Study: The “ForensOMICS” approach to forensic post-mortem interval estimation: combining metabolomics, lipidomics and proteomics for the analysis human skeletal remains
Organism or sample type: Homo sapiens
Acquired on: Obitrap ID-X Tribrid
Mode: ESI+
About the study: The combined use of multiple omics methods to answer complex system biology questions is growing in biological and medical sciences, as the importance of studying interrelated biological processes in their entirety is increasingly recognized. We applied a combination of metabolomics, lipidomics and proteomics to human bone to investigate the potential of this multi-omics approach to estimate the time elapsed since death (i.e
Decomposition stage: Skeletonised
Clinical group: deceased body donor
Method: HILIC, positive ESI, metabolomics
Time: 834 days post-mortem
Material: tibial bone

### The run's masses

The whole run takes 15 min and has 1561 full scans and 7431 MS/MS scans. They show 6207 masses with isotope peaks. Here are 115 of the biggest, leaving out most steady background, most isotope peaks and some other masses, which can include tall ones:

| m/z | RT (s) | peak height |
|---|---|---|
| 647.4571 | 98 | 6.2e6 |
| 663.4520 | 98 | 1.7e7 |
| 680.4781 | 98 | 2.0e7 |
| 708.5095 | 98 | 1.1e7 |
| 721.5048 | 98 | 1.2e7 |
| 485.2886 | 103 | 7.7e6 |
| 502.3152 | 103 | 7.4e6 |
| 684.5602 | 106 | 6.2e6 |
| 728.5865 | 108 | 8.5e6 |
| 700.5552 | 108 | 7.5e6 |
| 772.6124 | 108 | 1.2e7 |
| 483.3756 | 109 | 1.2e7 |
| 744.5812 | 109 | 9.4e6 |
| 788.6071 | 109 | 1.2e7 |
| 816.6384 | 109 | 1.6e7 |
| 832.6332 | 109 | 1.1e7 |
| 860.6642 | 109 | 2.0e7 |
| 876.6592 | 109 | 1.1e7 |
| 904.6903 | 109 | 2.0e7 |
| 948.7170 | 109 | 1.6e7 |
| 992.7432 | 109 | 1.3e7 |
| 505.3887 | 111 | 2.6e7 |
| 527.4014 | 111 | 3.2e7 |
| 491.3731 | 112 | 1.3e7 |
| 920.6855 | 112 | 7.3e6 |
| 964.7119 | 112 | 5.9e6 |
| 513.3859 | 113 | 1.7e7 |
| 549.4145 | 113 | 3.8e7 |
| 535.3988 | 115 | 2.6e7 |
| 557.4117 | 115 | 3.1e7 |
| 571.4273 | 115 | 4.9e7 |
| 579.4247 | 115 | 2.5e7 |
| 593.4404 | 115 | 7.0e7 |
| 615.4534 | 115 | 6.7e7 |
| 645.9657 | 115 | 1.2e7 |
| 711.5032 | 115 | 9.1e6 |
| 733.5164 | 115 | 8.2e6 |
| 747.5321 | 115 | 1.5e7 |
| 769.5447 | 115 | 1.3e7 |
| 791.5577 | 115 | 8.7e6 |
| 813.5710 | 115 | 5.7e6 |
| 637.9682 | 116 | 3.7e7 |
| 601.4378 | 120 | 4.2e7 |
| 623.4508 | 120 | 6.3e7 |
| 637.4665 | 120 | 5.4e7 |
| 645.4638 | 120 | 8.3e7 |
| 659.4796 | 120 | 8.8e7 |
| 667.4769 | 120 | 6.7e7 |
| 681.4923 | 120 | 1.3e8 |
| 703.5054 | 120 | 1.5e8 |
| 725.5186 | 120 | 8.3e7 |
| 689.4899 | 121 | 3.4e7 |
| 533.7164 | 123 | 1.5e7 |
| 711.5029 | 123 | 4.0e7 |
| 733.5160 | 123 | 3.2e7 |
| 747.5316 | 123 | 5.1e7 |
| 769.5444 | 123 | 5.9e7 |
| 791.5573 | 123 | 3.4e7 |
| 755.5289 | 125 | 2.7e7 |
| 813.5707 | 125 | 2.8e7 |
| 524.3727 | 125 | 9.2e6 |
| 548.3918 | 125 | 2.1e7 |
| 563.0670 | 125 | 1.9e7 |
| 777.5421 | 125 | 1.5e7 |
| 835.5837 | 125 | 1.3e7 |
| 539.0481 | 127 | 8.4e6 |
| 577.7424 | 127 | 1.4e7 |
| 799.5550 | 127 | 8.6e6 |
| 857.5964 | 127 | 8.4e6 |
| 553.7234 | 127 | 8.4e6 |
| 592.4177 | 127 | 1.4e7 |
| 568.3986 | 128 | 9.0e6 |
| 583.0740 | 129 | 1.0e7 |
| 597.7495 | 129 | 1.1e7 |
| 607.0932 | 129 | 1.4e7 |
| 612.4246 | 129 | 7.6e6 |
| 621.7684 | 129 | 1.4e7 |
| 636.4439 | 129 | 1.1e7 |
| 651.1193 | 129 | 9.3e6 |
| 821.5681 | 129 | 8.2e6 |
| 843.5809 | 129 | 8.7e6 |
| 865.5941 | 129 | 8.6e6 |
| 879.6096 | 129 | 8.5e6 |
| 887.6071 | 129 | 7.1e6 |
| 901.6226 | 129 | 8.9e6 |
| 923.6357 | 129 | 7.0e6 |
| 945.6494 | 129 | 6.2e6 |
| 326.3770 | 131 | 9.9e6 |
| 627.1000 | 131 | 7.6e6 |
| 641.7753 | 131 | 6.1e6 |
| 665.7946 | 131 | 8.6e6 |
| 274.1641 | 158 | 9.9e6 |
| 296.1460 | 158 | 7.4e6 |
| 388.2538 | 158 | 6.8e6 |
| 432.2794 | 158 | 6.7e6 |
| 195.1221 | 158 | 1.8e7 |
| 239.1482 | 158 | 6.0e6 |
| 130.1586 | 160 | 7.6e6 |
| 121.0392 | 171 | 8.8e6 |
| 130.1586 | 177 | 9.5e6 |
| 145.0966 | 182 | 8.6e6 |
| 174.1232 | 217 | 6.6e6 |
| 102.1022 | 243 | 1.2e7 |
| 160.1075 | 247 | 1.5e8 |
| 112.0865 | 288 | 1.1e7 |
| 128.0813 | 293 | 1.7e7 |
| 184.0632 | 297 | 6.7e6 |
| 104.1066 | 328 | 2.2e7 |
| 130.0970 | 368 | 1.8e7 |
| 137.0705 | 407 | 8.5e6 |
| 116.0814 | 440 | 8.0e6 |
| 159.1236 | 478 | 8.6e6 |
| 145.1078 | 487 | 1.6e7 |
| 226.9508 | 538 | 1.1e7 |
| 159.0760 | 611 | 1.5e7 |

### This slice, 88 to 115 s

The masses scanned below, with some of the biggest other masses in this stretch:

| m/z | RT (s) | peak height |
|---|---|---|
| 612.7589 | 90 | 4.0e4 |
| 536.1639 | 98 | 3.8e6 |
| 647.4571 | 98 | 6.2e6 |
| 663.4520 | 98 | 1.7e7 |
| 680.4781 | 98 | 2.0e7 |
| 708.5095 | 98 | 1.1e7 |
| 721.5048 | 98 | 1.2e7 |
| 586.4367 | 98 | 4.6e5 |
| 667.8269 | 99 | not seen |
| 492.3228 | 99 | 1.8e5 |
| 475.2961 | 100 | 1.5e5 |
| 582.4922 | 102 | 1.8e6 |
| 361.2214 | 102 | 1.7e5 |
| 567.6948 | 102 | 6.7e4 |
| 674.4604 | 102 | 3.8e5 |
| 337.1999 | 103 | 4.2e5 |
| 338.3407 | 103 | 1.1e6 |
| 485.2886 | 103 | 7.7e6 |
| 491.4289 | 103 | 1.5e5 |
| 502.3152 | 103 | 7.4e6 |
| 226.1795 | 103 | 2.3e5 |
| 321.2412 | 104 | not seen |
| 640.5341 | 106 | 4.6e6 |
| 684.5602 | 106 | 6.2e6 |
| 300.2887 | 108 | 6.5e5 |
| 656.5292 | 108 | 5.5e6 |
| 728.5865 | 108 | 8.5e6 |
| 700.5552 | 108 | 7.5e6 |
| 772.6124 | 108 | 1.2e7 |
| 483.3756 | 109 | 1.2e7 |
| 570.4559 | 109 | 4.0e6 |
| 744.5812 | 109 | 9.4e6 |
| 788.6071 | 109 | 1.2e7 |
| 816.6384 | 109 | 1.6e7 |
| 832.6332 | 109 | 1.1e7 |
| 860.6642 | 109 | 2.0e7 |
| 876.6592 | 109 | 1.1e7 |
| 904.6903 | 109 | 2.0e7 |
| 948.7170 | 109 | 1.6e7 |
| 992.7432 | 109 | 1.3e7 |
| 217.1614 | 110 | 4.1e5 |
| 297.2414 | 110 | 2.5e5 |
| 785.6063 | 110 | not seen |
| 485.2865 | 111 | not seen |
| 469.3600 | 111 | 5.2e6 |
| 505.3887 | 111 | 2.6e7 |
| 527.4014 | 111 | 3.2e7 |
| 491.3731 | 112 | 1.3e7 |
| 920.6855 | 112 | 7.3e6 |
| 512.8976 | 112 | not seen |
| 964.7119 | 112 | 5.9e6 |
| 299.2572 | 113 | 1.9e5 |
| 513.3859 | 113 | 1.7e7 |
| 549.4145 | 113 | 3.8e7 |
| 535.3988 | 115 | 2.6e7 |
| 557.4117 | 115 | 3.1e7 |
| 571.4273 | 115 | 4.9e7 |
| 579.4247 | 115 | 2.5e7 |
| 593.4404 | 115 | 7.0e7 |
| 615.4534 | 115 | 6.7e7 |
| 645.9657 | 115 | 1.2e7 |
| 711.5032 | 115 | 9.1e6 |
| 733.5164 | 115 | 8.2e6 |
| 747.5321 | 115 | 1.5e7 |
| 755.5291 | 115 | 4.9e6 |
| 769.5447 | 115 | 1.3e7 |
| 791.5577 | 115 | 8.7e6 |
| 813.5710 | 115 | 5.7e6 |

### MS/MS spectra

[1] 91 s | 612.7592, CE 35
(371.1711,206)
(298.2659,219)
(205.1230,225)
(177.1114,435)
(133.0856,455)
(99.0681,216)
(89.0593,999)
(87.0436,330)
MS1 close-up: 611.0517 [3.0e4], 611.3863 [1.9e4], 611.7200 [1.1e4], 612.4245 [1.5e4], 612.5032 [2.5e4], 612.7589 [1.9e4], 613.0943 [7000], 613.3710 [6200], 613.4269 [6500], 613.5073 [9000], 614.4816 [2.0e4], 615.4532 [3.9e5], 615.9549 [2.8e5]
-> No annotation. The spectrum may be mixed.

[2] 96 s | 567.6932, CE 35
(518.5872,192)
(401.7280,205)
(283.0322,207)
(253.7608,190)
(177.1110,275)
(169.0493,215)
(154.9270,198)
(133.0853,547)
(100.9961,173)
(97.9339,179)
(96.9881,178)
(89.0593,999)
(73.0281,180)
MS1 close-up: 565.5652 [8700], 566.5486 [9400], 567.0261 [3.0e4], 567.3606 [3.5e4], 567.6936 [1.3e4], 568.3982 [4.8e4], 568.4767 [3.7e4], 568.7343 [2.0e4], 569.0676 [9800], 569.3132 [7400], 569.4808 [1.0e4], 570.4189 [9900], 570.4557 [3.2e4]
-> Unknown. The spectrum may be mixed.

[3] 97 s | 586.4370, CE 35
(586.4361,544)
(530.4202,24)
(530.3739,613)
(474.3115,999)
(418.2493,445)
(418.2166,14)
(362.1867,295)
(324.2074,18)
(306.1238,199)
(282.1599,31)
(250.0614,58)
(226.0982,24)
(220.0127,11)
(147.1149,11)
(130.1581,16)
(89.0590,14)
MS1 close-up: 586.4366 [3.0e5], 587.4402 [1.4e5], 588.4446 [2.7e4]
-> C36H61NO3P+; most likely C36H60NO3P as [M+H]+. No structure assigned.
Peaks:
- 250.0614 = C12H13NO3P+
- 306.1238 = C16H21NO3P+
- 362.1867 = C20H29NO3P+
- 418.2493 = C24H37NO3P+
- 474.3115 = C28H45NO3P+
- 530.3739 = C32H53NO3P+ loss of C4H8
- 586.4361 = precursor
Structure candidates for C36H60NO3P [M+H]+, most likely first:
- CCCCN(CCCC)P(=O)(Oc1ccc(C(C)(C)C)cc1C(C)(C)C)Oc1ccc(C(C)(C)C)cc1C(C)(C)C (in silico), p=0.11
- CC(C)(C)c1cc(C(C)(C)C)c(OP(N)(=O)Oc2c(C(C)(C)C)cc(C(C)(C)C)cc2C(C)(C)C)c(C(C)(C)C)c1 (in silico), p=0.03
- not listed, p=0.86

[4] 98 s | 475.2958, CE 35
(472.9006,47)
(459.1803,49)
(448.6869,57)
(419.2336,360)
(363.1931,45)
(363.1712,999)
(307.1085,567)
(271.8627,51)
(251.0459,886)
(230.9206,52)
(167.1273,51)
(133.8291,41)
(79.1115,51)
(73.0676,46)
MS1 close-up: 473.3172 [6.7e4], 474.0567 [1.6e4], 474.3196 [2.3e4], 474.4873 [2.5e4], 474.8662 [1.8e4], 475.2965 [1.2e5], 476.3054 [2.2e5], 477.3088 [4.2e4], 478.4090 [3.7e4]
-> [M+H]+ of C28H43O4P; best candidate, uncertain: bis(2,4-ditert-butylphenyl) hydrogen phosphate, CC(C)(C)c1ccc(OP(=O)(O)Oc2ccc(C(C)(C)C)cc2C(C)(C)C)c(C(C)(C)C)c1. Likely class: Organic phosphoric acids and derivatives.
Peaks:
- 251.0459 = C12H12O4P+
- 307.1085 = C16H20O4P+
- 363.1712 = C20H28O4P+
- 419.2336 = C24H36O4P+ loss of C4H8
Structure candidates for C28H43O4P [M+H]+, most likely first:
- bis(2,4-ditert-butylphenyl) hydrogen phosphate, CC(C)(C)c1ccc(OP(=O)(O)Oc2ccc(C(C)(C)C)cc2C(C)(C)C)c(C(C)(C)C)c1, p=0.58
- not listed, p=0.42

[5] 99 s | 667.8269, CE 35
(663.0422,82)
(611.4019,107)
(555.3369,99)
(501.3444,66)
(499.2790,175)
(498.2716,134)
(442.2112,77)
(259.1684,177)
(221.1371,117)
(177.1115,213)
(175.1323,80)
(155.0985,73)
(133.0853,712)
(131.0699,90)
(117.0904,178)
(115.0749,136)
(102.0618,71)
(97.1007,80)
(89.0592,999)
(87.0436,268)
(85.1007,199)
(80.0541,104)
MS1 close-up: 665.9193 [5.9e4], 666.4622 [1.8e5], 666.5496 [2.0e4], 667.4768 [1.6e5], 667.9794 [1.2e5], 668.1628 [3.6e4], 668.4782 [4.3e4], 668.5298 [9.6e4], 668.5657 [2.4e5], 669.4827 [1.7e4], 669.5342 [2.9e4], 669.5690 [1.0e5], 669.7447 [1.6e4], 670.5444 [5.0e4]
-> Unknown.

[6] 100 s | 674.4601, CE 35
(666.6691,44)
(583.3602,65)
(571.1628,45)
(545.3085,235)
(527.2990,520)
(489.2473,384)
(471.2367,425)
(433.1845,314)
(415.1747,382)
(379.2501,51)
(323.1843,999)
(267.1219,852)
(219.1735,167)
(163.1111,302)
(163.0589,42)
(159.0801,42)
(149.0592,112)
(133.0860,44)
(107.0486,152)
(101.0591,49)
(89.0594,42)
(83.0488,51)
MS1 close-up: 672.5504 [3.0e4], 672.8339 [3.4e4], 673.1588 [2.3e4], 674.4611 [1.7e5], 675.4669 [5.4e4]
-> [M+NH4]+ of C39H60O8; best candidate, uncertain: CC(C)(C)c1cc(CCC(=O)OCC(CO)(CO)COC(=O)CCc2cc(C(C)(C)C)c(O)c(C(C)(C)C)c2)cc(C(C)(C)C)c1O. Likely class: Benzene and substituted derivatives.
Peaks:
- 83.0488 = C5H7O+
- 101.0591 = C5H9O2+
- 107.0486 = C7H7O+
- 149.0592 = C9H9O2+
- 159.0801 = C11H11O+
- 163.0589 = C6H11O5+
- 163.1111 = C11H15O+
- 219.1735 = C15H23O+
- 267.1219 = C14H19O5+
- 323.1843 = C18H27O5+
- 433.1845 = C23H29O8+
- 489.2473 = C27H37O8+
- 545.3085 = C31H45O8+
Structure candidates for C39H60O8 [M+NH4]+, most likely first:
- CC(C)(C)c1cc(CCC(=O)OCC(CO)(CO)COC(=O)CCc2cc(C(C)(C)C)c(O)c(C(C)(C)C)c2)cc(C(C)(C)C)c1O, p=0.58
- not listed, p=0.42

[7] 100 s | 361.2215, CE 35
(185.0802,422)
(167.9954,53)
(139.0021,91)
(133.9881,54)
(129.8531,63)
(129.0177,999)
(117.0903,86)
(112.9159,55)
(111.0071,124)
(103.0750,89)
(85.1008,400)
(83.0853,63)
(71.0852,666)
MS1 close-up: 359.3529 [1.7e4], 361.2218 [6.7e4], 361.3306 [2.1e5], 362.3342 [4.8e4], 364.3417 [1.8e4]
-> [M+H]+ of C18H32O7; best candidate, uncertain: Tributyl citrate, CCCCOC(=O)CC(O)(CC(=O)OCCCC)C(=O)OCCCC. Likely class: Carboxylic acids and derivatives. The spectrum may be mixed.
Peaks:
- 71.0852 = C5H11+
- 83.0853 = C6H11+
- 85.1008 = C6H13+
- 103.0750 = C5H11O2+
- 111.0071 = C5H3O3+
- 117.0903 = C6H13O2+
- 129.0177 = C5H5O4+
- 185.0802 = C9H13O4+
Structure candidates for C18H32O7 [M+H]+, most likely first:
- Tributyl citrate, CCCCOC(=O)CC(O)(CC(=O)OCCCC)C(=O)OCCCC, p=0.55
- CCCCCCCCOC(=O)CC(O)(CC(=O)OCCCC)C(=O)O, p=0.17
- 2-(2-dodecoxy-2-oxoethyl)-2-hydroxybutanedioic acid, CCCCCCCCCCCCOC(=O)CC(O)(CC(=O)O)C(=O)O, p=0.07
- tris(2-methylpropyl) 2-hydroxypropane-1,2,3-tricarboxylate, CC(C)COC(=O)CC(O)(CC(=O)OCC(C)C)C(=O)OCC(C)C, p=0.06
- not listed, p=0.15

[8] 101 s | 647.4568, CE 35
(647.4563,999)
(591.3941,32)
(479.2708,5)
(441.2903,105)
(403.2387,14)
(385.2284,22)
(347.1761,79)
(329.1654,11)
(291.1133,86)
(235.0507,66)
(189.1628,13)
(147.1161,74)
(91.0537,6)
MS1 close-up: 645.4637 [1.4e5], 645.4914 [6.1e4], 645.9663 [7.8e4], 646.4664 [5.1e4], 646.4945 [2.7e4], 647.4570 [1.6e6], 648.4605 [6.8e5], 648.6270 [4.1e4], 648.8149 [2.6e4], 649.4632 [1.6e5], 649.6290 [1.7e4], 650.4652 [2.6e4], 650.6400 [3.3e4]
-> [M+H]+ of C42H63O3P; best candidate, uncertain: Irgafos 168, CC(C)(C)c1ccc(OP(Oc2ccc(C(C)(C)C)cc2C(C)(C)C)Oc2ccc(C(C)(C)C)cc2C(C)(C)C)c(C(C)(C)C)c1. Likely class: Benzene and substituted derivatives.
Peaks:
- 91.0537 = C7H7+
- 147.1161 = C11H15+
- 189.1628 = C14H21+
- 235.0507 = C12H12O3P+
- 291.1133 = C16H20O3P+
- 347.1761 = C20H28O3P+
- 403.2387 = C24H36O3P+
- 591.3941 = C38H56O3P+ loss of C4H8
- 647.4563 = precursor
Structure candidates for C42H63O3P [M+H]+, most likely first:
- Irgafos 168, CC(C)(C)c1ccc(OP(Oc2ccc(C(C)(C)C)cc2C(C)(C)C)Oc2ccc(C(C)(C)C)cc2C(C)(C)C)c(C(C)(C)C)c1, p=0.62
- tris(3,5-ditert-butylphenyl) phosphite, CC(C)(C)c1cc(OP(Oc2cc(C(C)(C)C)cc(C(C)(C)C)c2)Oc2cc(C(C)(C)C)cc(C(C)(C)C)c2)cc(C(C)(C)C)c1, p=0.04
- not listed, p=0.34

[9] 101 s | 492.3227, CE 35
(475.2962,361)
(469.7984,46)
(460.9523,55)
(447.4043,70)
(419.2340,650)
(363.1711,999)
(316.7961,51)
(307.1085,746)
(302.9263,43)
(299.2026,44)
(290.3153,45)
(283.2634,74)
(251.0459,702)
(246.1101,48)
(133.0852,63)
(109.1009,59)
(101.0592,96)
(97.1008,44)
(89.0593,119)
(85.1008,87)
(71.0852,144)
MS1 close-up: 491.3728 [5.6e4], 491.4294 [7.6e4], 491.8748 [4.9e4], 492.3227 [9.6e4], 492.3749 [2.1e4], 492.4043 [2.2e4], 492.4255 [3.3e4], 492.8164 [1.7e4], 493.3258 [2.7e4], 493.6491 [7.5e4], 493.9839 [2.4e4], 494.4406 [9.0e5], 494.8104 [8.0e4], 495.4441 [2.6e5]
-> Comes out with scan 4, and together they fit one molecule, C28H43O4P, as [M+H]+ there and [M+NH4]+ here. [M+NH4]+ of C28H43O4P; best candidate, uncertain: bis(2,4-ditert-butylphenyl) hydrogen phosphate, CC(C)(C)c1ccc(OP(=O)(O)Oc2ccc(C(C)(C)C)cc2C(C)(C)C)c(C(C)(C)C)c1. Likely class: Organic phosphoric acids and derivatives. The spectrum may be mixed.
Peaks:
- 71.0852 = C5H11+
- 85.1008 = C6H13+
- 97.1008 = C7H13+
- 109.1009 = C8H13+
- 251.0459 = C12H12O4P+
- 307.1085 = C16H20O4P+
- 363.1711 = C20H28O4P+
- 475.2962 = C28H44O4P+ loss of NH3
Structure candidates for C28H43O4P [M+NH4]+, most likely first:
- bis(2,4-ditert-butylphenyl) hydrogen phosphate, CC(C)(C)c1ccc(OP(=O)(O)Oc2ccc(C(C)(C)C)cc2C(C)(C)C)c(C(C)(C)C)c1, p=0.61
- bis(2,6-ditert-butylphenyl) hydrogen phosphate, CC(C)(C)c1cccc(C(C)(C)C)c1OP(=O)(O)Oc1c(C(C)(C)C)cccc1C(C)(C)C, p=0.04
- bis(3,5-ditert-butylphenyl) hydrogen phosphate, CC(C)(C)c1cc(OP(=O)(O)Oc2cc(C(C)(C)C)cc(C(C)(C)C)c2)cc(C(C)(C)C)c1, p=0.03
- not listed, p=0.32

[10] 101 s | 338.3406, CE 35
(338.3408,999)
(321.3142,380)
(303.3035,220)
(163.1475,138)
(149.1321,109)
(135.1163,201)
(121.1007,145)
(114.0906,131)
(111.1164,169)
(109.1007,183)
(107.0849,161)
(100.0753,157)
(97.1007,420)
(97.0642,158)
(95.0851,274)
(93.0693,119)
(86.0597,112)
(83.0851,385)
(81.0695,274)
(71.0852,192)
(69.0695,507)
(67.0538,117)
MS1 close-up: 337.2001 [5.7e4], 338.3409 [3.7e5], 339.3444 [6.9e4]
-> C22H44NO+; most likely C22H43NO as [M+H]+. No structure assigned.
Peaks:
- 67.0538 = C5H7+
- 69.0695 = C5H9+
- 71.0852 = C5H11+
- 81.0695 = C6H9+
- 83.0851 = C6H11+
- 86.0597 = C4H8NO+
- 93.0693 = C7H9+
- 95.0851 = C7H11+
- 97.0642 = C6H9O+
- 97.1007 = C7H13+
- 100.0753 = C5H10NO+
- 107.0849 = C8H11+
- 109.1007 = C8H13+
- 111.1164 = C8H15+
- 114.0906 = C6H12NO+
- 121.1007 = C9H13+
- 135.1163 = C10H15+
- 149.1321 = C11H17+
- 163.1475 = C12H19+
- 303.3035 = C22H39+ loss of H2O + NH3
- 321.3142 = C22H41O+ loss of NH3
- 338.3408 = precursor

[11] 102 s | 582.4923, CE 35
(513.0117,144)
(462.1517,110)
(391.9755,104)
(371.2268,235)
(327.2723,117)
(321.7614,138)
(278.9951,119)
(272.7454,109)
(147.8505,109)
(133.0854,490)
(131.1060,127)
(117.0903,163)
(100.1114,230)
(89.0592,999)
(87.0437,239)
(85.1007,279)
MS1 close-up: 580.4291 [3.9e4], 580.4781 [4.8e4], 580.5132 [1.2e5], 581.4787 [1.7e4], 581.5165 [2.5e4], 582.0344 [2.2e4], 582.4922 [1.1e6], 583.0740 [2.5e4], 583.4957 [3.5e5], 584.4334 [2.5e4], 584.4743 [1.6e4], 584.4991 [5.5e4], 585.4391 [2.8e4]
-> Ion formula C31H68NO8+; adduct and structure open. Likely class: Organooxygen compounds. This scan alone may not settle the call.
Peaks:
- 85.1007 = C6H13+
- 87.0437 = C4H7O2+
- 117.0903 = C6H13O2+
- 131.1060 = C7H15O2+

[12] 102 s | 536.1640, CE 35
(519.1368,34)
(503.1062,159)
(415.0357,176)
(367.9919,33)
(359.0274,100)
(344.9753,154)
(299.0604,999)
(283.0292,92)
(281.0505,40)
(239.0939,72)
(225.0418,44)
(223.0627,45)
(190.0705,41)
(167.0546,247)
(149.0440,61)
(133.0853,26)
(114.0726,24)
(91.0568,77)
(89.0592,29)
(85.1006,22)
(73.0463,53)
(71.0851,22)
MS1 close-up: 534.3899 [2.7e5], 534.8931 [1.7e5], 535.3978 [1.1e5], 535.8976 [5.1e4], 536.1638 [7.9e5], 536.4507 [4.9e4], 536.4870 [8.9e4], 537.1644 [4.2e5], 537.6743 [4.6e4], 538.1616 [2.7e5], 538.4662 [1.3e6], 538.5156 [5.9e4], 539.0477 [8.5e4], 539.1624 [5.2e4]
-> Likely siloxane background ion.

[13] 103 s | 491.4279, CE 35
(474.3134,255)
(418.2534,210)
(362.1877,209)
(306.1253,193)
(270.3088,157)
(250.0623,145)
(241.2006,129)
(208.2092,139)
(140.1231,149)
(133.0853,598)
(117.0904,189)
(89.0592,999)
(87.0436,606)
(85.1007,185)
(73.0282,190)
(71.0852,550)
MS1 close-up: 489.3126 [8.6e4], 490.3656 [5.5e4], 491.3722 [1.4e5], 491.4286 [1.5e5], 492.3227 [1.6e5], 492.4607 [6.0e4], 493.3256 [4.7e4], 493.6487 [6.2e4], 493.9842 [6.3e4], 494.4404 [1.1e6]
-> Tentative composition C28H59O6+.
Peaks:
- 71.0852 = C5H11+
- 73.0282 = C3H5O2+
- 85.1007 = C6H13+
- 87.0436 = C4H7O2+
- 117.0904 = C6H13O2+
Structure candidates for C28H58O6 [M+H]+, most likely first:
- 2-[2-[2-[2-(2-octadecoxyethoxy)ethoxy]ethoxy]ethoxy]ethanol, CCCCCCCCCCCCCCCCCCOCCOCCOCCOCCOCCO, p=0.45
- not listed, p=0.55

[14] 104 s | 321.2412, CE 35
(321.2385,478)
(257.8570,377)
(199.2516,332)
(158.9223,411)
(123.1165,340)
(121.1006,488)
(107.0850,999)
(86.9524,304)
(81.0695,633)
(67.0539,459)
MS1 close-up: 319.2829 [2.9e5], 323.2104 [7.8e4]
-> Ion formula C20H33O3+; adduct and structure open.
Peaks:
- 67.0539 = C5H7+
- 81.0695 = C6H9+
- 107.0850 = C8H11+
- 121.1006 = C9H13+
- 123.1165 = C9H15+
- 321.2385 = precursor

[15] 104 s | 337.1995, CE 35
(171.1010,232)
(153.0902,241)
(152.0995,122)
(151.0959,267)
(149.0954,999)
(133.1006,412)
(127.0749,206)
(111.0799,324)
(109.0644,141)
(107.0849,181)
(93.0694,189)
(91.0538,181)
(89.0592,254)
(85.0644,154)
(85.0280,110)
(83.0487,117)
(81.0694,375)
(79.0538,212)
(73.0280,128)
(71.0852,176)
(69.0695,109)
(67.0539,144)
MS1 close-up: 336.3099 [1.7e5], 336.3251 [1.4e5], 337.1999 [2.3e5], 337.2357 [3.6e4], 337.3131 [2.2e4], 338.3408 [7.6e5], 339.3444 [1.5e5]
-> C19H29O5+; most likely C19H28O5 as [M+H]+. No structure assigned.
Peaks:
- 67.0539 = C5H7+
- 69.0695 = C5H9+
- 71.0852 = C5H11+
- 73.0280 = C3H5O2+
- 79.0538 = C6H7+
- 81.0694 = C6H9+
- 83.0487 = C5H7O+
- 85.0280 = C4H5O2+
- 85.0644 = C5H9O+
- 91.0538 = C7H7+
- 93.0694 = C7H9+
- 107.0849 = C8H11+
- 109.0644 = C7H9O+
- 111.0799 = C7H11O+
- 127.0749 = C7H11O2+
- 133.1006 = C10H13+
- 149.0954 = C10H13O+
- 151.0959 = C6H15O4+
- 153.0902 = C9H13O2+
- 171.1010 = C9H15O3+
Structure candidates for C19H28O5 [M+H]+, most likely first:
- COC(=O)CC1CCC2(CC1)OOC1(O2)C2CC3CC(C2)CC1C3, p=0.11
- not listed, p=0.89

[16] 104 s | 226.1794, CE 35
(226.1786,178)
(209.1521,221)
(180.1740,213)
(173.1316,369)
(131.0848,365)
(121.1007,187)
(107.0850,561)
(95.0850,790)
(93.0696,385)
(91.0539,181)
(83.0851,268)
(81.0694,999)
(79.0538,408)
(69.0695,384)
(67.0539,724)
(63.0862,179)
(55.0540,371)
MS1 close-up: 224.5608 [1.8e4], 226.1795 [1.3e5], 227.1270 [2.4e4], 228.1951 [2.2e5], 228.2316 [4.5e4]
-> Ion formula C13H24NO2+; adduct and structure open.
Peaks:
- 55.0540 = C4H7+
- 67.0539 = C5H7+
- 69.0695 = C5H9+
- 79.0538 = C6H7+
- 81.0694 = C6H9+
- 83.0851 = C6H11+
- 91.0539 = C7H7+
- 93.0696 = C7H9+
- 95.0850 = C7H11+
- 107.0850 = C8H11+
- 121.1007 = C9H13+
- 131.0848 = C10H11+
- 173.1316 = C13H17+ loss of 2 H2O + NH3
- 180.1740 = C12H22N+ loss of CH2O2
- 209.1521 = C13H21O2+ loss of NH3
- 226.1786 = precursor

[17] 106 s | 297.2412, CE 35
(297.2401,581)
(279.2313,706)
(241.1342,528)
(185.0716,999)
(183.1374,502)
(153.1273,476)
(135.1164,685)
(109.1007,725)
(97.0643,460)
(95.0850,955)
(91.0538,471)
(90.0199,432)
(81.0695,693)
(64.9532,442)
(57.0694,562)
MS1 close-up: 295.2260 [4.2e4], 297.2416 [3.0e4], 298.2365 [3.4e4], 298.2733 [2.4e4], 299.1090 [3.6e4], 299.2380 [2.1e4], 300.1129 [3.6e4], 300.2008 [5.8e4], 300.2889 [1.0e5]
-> Ion formula C18H33O3+; adduct and structure open.
Peaks:
- 57.0694 = C4H9+
- 81.0695 = C6H9+
- 91.0538 = C7H7+
- 95.0850 = C7H11+
- 97.0643 = C6H9O+
- 109.1007 = C8H13+
- 135.1164 = C10H15+
- 153.1273 = C10H17O+
- 183.1374 = C11H19O2+
- 279.2313 = C18H31O2+ loss of H2O
- 297.2401 = precursor

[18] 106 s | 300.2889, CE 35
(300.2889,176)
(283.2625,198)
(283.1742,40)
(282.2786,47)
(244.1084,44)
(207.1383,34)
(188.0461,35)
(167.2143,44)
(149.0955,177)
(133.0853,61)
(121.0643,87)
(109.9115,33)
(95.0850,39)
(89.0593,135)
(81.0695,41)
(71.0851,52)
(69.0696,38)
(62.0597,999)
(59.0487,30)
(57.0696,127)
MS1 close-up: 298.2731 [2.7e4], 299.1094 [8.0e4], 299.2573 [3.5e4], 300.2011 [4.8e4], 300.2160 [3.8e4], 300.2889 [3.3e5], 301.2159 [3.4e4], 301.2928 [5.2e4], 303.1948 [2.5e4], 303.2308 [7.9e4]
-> Fragments are those of a N-acylethanolamine. Mass fits NAE 16:0, C18H37NO2, as [M+H]+. The spectrum gives chain length, not branching or attachment site.
Peaks:
- 57.0696 = C4H9+
- 62.0597 = C2H8NO+
- 71.0851 = C5H11+
- 81.0695 = C6H9+
- 282.2786 = C18H36NO+ loss of H2O
- 283.2625 = C18H35O2+ loss of NH3
- 300.2889 = precursor

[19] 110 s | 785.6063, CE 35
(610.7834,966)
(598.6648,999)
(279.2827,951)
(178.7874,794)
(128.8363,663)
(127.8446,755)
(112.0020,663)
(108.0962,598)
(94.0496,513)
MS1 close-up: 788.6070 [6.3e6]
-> Tentative composition C40H85N2O12+. Another ion of the same compound would help confirm this. Some main peaks are unassigned, so the spectrum may be mixed.

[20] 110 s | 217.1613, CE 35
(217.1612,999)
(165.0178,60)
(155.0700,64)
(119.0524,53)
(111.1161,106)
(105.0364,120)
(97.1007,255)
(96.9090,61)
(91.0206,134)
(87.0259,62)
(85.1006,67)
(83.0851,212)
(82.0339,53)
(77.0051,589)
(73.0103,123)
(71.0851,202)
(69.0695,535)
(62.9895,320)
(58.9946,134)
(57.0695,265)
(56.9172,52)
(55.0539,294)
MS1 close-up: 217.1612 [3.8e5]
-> C12H25OS+; most likely C12H24OS as [M+H]+. No structure assigned.
Peaks:
- 55.0539 = C4H7+
- 57.0695 = C4H9+
- 58.9946 = C2H3S+
- 62.9895 = CH3OS+
- 69.0695 = C5H9+
- 71.0851 = C5H11+
- 73.0103 = C3H5S+
- 77.0051 = C2H5OS+
- 83.0851 = C6H11+
- 85.1006 = C6H13+
- 87.0259 = C4H7S+
- 91.0206 = C3H7OS+
- 97.1007 = C7H13+
- 105.0364 = C4H9OS+
- 111.1161 = C8H15+
- 119.0524 = C5H11OS+ loss of C7H14
- 217.1612 = precursor
Structure candidates for C12H24OS [M+H]+, most likely first:
- CCCCCCCCCCCC=S=O (in silico), p=0.10
- not listed, p=0.90

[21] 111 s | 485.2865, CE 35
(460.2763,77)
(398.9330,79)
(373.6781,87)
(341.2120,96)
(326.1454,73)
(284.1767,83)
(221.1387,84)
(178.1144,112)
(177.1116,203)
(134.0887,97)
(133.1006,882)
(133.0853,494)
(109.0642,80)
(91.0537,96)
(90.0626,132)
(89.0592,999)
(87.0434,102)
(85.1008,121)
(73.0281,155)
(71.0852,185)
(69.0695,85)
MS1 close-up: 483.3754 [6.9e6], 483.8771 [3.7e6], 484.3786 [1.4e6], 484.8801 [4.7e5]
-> [M+H]+ of C29H40O6; best candidate, uncertain: CCCc1ccc(C2OC(C(O)CO)C3OC(c4ccc(CCC)cc4)OC(CCC)C3O2)cc1. Likely class: Benzene and substituted derivatives.
Peaks:
- 69.0695 = C5H9+
- 71.0852 = C5H11+
- 73.0281 = C3H5O2+
- 85.1008 = C6H13+
- 87.0434 = C4H7O2+
- 91.0537 = C7H7+
- 109.0642 = C7H9O+
- 133.1006 = C10H13+
Structure candidates for C29H40O6 [M+H]+, most likely first:
- CCCc1ccc(C2OC(C(O)CO)C3OC(c4ccc(CCC)cc4)OC(CCC)C3O2)cc1, p=0.64
- not listed, p=0.36

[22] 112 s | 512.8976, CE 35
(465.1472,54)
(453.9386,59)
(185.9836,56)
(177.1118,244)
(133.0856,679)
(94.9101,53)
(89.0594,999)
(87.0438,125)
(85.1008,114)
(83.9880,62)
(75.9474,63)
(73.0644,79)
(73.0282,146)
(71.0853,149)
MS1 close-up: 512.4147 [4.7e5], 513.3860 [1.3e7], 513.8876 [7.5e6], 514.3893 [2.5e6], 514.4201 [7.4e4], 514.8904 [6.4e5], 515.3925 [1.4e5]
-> Unassigned.

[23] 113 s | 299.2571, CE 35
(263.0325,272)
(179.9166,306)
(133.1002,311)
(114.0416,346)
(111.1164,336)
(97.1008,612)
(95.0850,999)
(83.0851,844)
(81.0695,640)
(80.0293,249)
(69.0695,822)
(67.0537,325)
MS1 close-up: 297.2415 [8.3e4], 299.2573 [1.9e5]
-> Tentatively the lipid FA 18:1;O (C18H34O3, [M+H]+).
Peaks:
- 67.0537 = C5H7+
- 69.0695 = C5H9+
- 81.0695 = C6H9+
- 83.0851 = C6H11+
- 95.0850 = C7H11+
- 97.1008 = C7H13+
- 111.1164 = C8H15+
- 133.1002 = C10H13+

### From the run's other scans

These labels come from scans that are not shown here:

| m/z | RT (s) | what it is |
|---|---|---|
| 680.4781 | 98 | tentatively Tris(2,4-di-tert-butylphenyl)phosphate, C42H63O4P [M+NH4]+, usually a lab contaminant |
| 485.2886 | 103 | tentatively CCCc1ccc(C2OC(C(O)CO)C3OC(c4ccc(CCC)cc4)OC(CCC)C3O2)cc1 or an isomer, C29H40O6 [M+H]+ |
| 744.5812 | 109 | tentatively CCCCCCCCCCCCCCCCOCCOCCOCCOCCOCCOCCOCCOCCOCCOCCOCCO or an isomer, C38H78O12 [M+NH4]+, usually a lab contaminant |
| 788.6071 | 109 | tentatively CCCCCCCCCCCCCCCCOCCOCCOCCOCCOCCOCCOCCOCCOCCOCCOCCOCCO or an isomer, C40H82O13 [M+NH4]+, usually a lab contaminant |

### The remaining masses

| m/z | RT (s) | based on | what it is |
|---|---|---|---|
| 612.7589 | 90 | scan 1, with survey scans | probably an isotope peak of 612.4246 |
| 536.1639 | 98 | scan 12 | probably a siloxane background ion |
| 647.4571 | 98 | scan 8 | tentatively Irgafos 168, C42H63O3P [M+H]+, usually a lab contaminant |
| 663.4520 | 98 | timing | probably [M+H]+ of the molecule that gives 680.4781 (tentatively Tris(2,4-di-tert-butylphenyl)phosphate), usually a lab contaminant |
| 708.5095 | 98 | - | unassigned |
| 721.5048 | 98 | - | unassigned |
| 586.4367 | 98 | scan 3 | probably C36H60NO3P [M+H]+ |
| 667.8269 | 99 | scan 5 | unassigned |
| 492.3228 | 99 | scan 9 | tentatively bis(2,4-ditert-butylphenyl) hydrogen phosphate, C28H43O4P [M+NH4]+ (the spectrum may be mixed), usually a lab contaminant |
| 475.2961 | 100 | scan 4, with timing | probably [M+H]+ of the molecule that gives 492.3228 (C28H43O4P), usually a lab contaminant |
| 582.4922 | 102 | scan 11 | probably C31H68NO8+, in a PEG-type series, so probably a contaminant |
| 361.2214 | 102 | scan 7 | tentatively Tributyl citrate, C18H32O7 [M+H]+ (the spectrum may be mixed), usually a lab contaminant |
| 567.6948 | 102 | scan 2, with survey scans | probably an isotope peak of 567.3605 |
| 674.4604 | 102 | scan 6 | tentatively CC(C)(C)c1cc(CCC(=O)OCC(CO)(CO)COC(=O)CCc2cc(C(C)(C)C)c(O)c(C(C)(C)C)c2)cc(C(C)(C)C)c1O, C39H60O8 [M+NH4]+, usually a lab contaminant |
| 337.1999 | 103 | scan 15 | probably C19H28O5 [M+H]+ |
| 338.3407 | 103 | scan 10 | probably C22H43NO [M+H]+ |
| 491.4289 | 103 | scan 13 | tentatively C28H59O6+ |
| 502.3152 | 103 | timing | probably [M+NH4]+ of the molecule that gives 485.2886 (C29H40O6) |
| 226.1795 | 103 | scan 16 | C13H24NO2+ |
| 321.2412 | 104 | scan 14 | C20H33O3+ (not in the survey scan, so doubtful) |
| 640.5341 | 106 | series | probably an ethoxylated polymer, one of a series with steps of C2H4O |
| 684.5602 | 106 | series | probably an ethoxylated polymer, one of a series with steps of C2H4O |
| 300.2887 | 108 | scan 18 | NAE 16:0, C18H37NO2 [M+H]+ |
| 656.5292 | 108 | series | probably an ethoxylated polymer, one of a series with steps of C2H4O |
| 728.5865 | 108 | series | probably an ethoxylated polymer, one of a series with steps of C2H4O |
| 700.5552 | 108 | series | probably an ethoxylated polymer, one of a series with steps of C2H4O |
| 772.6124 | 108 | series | probably an ethoxylated polymer, one of a series with steps of C2H4O |
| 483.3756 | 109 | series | probably an ethoxylated polymer, one of a series with steps of C2H4O |
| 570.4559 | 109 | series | probably an ethoxylated polymer, one of a series with steps of C2H4O |
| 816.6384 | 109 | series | probably an ethoxylated polymer, one of a series with steps of C2H4O |
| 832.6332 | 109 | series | probably an ethoxylated polymer, one of a series with steps of C2H4O |
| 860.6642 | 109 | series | probably an ethoxylated polymer, one of a series with steps of C2H4O |
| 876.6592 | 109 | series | probably an ethoxylated polymer, one of a series with steps of C2H4O |
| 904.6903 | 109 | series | probably an ethoxylated polymer, one of a series with steps of C2H4O |
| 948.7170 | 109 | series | probably an ethoxylated polymer, one of a series with steps of C2H4O |
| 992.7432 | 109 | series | probably an ethoxylated polymer, one of a series with steps of C2H4O |
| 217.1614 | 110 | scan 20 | probably C12H24OS [M+H]+ |
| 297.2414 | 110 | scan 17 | C18H33O3+ |
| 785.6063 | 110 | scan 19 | tentatively C40H85N2O12+ (the spectrum may be mixed) (not in the survey scan, so doubtful) |
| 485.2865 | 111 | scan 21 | tentatively CCCc1ccc(C2OC(C(O)CO)C3OC(c4ccc(CCC)cc4)OC(CCC)C3O2)cc1, C29H40O6 [M+H]+ (not in the survey scan, so doubtful) |
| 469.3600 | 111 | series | probably an ethoxylated polymer, one of a series with steps of C2H4O |
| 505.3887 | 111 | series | probably an ethoxylated polymer, one of a series with steps of C2H4O |
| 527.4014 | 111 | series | probably an ethoxylated polymer, one of a series with steps of C2H4O |
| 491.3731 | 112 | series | probably an ethoxylated polymer, one of a series with steps of C2H4O |
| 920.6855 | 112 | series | probably an ethoxylated polymer, one of a series with steps of C2H4O |
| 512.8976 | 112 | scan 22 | unassigned |
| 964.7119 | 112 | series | probably an ethoxylated polymer, one of a series with steps of C2H4O |
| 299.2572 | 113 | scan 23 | tentatively FA 18:1;O, C18H34O3 [M+H]+ |
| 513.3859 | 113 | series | probably an ethoxylated polymer, one of a series with steps of C2H4O |
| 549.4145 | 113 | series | probably an ethoxylated polymer, one of a series with steps of C2H4O |
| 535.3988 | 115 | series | probably an ethoxylated polymer, one of a series with steps of C2H4O |
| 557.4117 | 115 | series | probably an ethoxylated polymer, one of a series with steps of C2H4O |
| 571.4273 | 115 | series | probably an ethoxylated polymer, one of a series with steps of C2H4O |
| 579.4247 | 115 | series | probably an ethoxylated polymer, one of a series with steps of C2H4O |
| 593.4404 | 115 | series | probably an ethoxylated polymer, one of a series with steps of C2H4O |
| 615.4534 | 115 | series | probably an ethoxylated polymer, one of a series with steps of C2H4O |
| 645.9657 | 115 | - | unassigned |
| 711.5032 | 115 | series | probably an ethoxylated polymer, one of a series with steps of C2H4O |
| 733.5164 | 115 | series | probably an ethoxylated polymer, one of a series with steps of C2H4O |
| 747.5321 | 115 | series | probably an ethoxylated polymer, one of a series with steps of C2H4O |
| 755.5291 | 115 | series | probably an ethoxylated polymer, one of a series with steps of C2H4O |
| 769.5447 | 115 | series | probably an ethoxylated polymer, one of a series with steps of C2H4O |
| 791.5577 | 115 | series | probably an ethoxylated polymer, one of a series with steps of C2H4O |
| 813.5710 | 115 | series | probably an ethoxylated polymer, one of a series with steps of C2H4O |

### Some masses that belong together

- At 98 s, 2 masses probably come from one molecule, tentatively Tris(2,4-di-tert-butylphenyl)phosphate (C42H63O4P), usually a lab contaminant: 680.4781 [M+NH4]+ and 663.4520 [M+H]+.
- At 99 s, 2 masses probably come from one molecule, tentatively bis(2,4-ditert-butylphenyl) hydrogen phosphate (C28H43O4P), usually a lab contaminant: 492.3228 [M+NH4]+ and 475.2961 [M+H]+.
- At 103 s, 2 masses probably come from one molecule, tentatively CCCc1ccc(C2OC(C(O)CO)C3OC(c4ccc(CCC)cc4)OC(CCC)C3O2)cc1 or an isomer (C29H40O6): 485.2886 [M+H]+ and 502.3152 [M+NH4]+.